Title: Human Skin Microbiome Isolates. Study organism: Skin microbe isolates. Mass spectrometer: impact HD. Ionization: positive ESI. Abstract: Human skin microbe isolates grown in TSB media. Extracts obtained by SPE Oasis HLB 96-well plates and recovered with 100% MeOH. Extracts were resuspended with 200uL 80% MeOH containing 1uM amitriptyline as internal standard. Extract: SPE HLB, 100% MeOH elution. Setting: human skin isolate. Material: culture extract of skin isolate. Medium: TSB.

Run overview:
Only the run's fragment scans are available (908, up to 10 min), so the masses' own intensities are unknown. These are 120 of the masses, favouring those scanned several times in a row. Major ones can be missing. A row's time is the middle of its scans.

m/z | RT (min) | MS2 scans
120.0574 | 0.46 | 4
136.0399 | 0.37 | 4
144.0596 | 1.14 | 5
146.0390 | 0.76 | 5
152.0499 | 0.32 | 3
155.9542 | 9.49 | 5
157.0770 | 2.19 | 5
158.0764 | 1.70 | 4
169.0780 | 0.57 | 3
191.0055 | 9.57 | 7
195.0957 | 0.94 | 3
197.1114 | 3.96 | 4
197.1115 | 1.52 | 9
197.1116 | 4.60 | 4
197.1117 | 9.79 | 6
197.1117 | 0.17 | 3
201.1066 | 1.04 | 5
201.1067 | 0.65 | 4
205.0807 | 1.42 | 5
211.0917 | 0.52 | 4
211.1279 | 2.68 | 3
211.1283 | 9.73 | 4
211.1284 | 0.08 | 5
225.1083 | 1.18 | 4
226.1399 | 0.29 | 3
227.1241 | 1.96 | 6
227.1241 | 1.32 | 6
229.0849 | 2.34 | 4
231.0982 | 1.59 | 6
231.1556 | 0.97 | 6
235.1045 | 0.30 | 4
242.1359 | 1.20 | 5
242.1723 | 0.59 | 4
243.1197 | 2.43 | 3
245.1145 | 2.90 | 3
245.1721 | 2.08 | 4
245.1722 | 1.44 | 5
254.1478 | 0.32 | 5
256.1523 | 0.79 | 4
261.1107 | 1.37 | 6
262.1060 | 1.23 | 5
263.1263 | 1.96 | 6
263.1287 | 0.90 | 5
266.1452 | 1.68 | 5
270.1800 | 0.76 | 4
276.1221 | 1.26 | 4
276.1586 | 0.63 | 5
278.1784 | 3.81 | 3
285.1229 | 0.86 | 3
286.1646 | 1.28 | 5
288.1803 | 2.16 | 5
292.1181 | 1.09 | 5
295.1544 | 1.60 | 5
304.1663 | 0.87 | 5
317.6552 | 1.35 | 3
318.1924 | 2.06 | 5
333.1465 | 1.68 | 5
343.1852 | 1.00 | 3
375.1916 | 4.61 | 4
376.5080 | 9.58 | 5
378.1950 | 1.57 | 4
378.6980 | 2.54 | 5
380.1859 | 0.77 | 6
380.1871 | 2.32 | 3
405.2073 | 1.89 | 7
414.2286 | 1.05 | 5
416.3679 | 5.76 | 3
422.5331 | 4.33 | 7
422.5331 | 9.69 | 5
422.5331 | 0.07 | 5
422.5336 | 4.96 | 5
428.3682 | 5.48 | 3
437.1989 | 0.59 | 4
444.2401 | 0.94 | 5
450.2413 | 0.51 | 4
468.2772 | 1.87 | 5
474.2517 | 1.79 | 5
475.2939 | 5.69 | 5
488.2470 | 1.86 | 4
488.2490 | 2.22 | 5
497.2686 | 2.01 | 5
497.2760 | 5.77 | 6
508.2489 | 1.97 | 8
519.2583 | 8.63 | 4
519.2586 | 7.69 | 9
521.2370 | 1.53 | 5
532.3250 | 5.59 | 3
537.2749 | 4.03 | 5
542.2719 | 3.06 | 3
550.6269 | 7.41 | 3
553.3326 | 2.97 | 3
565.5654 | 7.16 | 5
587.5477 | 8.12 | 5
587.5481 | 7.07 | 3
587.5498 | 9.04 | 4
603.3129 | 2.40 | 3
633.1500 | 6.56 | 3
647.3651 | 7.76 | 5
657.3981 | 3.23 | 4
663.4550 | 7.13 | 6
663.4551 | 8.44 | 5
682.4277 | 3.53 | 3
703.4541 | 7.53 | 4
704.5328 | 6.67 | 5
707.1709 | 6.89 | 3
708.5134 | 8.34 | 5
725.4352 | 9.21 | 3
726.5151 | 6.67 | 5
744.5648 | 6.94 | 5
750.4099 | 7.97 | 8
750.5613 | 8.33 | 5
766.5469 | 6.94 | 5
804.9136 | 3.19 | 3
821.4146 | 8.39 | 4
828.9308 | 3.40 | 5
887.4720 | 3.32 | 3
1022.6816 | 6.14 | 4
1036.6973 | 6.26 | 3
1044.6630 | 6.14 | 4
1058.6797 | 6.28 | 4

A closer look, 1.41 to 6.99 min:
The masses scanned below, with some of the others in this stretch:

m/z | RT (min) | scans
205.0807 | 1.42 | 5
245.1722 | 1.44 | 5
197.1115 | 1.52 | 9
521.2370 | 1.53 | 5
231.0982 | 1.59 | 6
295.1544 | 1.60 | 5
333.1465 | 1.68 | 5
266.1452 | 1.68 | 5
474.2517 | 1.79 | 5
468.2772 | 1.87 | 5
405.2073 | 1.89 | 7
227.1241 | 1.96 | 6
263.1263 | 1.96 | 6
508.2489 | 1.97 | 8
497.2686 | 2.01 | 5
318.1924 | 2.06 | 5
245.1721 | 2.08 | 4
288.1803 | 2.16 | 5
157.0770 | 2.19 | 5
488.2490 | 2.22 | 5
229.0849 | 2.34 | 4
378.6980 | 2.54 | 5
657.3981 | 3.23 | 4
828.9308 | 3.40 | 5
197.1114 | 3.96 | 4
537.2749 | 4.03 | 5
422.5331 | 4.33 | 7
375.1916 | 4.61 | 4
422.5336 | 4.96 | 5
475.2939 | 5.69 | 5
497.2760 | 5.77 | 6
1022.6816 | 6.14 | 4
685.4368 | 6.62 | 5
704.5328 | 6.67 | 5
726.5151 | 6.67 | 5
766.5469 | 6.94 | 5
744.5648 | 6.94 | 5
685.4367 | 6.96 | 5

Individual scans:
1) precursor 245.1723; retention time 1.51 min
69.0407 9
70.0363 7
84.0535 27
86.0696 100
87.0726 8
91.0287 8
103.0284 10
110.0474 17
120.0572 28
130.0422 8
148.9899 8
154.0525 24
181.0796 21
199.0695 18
Not annotated.

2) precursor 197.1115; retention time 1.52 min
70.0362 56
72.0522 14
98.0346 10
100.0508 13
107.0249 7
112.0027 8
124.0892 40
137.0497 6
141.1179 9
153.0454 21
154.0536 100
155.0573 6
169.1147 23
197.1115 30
Fragments with one fitting formula: 100.0508 C3H6N3O+.

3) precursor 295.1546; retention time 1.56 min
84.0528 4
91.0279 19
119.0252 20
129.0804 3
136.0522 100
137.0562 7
Candidate ion formulas, none certain: C16H23O5+ 0.26.

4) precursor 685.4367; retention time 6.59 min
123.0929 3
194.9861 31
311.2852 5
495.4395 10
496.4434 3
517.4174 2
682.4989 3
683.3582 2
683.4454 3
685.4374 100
Ion formula probably C42H63NaO4P+. A better scan would help confirm this.

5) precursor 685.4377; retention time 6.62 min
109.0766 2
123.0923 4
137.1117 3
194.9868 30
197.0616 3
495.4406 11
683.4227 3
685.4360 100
Ion formula probably C42H63NaO4P+. A better scan would help confirm this.

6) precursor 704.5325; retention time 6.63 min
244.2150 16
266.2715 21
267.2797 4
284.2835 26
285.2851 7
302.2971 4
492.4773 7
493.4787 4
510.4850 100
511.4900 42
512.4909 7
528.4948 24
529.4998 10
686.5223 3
Ion formula probably C38H74NO10+. This ion alone may not settle the call.

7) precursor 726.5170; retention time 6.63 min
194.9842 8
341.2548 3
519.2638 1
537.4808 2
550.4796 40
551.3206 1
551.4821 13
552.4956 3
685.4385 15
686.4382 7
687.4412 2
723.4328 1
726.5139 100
C38H73NNaO10+; most likely C38H73NO10 as [M+Na]+. No structure assigned.

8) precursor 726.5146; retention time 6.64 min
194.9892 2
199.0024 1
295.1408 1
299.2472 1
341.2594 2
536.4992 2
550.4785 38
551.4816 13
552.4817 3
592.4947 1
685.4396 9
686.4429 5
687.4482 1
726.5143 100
Ion formula probably C38H73NNaO10+.

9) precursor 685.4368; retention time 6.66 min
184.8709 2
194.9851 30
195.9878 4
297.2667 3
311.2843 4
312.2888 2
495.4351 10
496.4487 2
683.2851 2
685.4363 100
Ion formula probably C42H63NaO4P+. A better scan would help confirm this. Confidence 0.76.

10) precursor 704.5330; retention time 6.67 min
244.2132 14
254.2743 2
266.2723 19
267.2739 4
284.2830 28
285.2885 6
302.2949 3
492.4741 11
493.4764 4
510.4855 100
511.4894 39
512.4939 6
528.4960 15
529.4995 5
Elutes with scan 7, and together they fit one molecule, C38H73NO10, as [M+Na]+ there and [M+H]+ here. That would make the ion C38H74NO10+.

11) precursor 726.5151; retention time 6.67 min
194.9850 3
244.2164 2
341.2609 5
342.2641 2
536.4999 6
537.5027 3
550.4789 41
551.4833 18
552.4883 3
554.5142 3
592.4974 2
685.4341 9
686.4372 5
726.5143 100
C38H73NNaO10+; most likely C38H73NO10 as [M+Na]+. No structure assigned. Confidence 0.79. Class: Sphingolipids.
Peak formulas, by exact mass: 726.5143 C38H73NNaO10+ precursor | 554.5142 C34H68NO4+ | 550.4789 C32H65NNaO4+ | 536.4999 C32H67NNaO3+

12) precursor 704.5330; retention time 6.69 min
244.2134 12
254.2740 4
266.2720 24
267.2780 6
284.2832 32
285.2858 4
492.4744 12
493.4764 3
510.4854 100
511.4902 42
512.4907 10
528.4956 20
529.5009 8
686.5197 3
Comes out with scan 7, and the two masses fit one molecule, C38H73NO10, as [M+Na]+ there and [M+H]+ here. The ion is then C38H74NO10+.

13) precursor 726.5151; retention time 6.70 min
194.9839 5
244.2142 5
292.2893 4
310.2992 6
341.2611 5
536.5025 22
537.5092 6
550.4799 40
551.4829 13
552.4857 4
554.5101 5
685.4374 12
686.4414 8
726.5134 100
Ion formula probably C38H73NNaO10+. A better scan would help confirm this.

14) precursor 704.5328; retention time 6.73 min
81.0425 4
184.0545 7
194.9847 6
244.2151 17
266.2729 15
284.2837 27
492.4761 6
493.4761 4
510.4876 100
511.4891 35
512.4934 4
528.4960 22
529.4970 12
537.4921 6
Elutes with scan 7, and the two masses fit one molecule, C38H73NO10, as [M+Na]+ there and [M+H]+ here. Likely the lipid HexCer 32:1;O4 (C38H73NO10, [M+H]+). This ion alone may not settle the call. Confidence 0.77.
Peak formulas, by exact mass: 529.4970 C36H65O2+ | 510.4876 C32H64NO3+ | 493.4761 C36H61+ | 492.4761 C32H62NO2+

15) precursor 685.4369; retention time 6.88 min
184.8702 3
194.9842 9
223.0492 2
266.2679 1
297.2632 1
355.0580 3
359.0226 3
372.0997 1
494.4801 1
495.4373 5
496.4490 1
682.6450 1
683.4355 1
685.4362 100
Ion formula probably C42H63NaO4P+. This ion alone may not settle the call.

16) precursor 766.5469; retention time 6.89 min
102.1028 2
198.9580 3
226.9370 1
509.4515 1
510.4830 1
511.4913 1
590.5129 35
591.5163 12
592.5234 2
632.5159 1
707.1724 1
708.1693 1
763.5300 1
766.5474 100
Precursor loses C6H8O6 to 590.5129. Fragments with one fitting formula: 102.1028 C4H12N3+.

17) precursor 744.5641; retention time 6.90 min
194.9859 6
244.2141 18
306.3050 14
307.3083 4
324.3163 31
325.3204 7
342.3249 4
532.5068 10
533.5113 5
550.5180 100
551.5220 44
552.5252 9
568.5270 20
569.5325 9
Ion formula probably C41H78NO10+. The call may need more than this one scan.

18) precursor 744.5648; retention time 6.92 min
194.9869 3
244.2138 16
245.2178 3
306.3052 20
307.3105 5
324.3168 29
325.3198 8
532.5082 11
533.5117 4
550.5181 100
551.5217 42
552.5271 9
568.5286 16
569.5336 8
Ion formula probably C41H78NO10+. The call may need more than this one scan. Confidence 0.63.
Ranked candidates for C41H77NO10 [M+H]+: CCCCCCCCCCCCC(O)C(=O)NC(COC1OC(C(=O)O)C(O)C(O)C1O)C(O)CCCCCCCCCC1CC1CCCCCC: 0.23 | none of these: 0.77
Peak formulas, by exact mass: 568.5286 C35H70NO4+ | 550.5181 C35H68NO3+ | 532.5082 C35H66NO2+

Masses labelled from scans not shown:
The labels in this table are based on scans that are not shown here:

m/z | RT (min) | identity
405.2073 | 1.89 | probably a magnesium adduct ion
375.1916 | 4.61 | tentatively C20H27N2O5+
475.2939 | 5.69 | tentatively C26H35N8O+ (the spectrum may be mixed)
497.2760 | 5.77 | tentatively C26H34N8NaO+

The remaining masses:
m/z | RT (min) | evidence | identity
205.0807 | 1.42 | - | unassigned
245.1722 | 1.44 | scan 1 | unassigned
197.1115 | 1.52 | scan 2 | unassigned
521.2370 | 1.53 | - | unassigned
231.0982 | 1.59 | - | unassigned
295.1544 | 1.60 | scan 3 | unassigned
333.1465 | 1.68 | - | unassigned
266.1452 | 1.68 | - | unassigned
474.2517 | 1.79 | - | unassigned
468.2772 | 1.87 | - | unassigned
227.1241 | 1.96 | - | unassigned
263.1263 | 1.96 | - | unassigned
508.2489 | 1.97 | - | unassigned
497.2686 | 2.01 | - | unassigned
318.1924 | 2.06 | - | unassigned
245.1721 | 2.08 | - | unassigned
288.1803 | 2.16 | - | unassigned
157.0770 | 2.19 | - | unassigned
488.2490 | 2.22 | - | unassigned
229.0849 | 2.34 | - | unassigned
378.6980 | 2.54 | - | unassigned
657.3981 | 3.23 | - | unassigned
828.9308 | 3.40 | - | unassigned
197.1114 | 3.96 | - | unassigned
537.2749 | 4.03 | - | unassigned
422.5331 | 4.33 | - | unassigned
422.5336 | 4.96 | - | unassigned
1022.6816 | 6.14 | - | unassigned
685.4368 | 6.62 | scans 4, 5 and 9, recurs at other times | tentatively C42H63NaO4P+ (perhaps background, or a peak's tail)
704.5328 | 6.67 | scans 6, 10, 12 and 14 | likely HexCer 32:1;O4, C38H73NO10 [M+H]+
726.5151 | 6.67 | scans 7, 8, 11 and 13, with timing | probably [M+Na]+ of the molecule that gives 704.5328 (likely HexCer 32:1;O4)
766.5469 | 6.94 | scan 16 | unassigned
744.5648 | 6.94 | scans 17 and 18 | tentatively C41H78NO10+
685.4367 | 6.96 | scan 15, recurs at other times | tentatively C42H63NaO4P+ (perhaps background, or a peak's tail)

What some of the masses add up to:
- At 6.67 min, 2 masses probably come from one molecule, likely HexCer 32:1;O4 (C38H73NO10): 704.5328 [M+H]+ and 726.5151 [M+Na]+.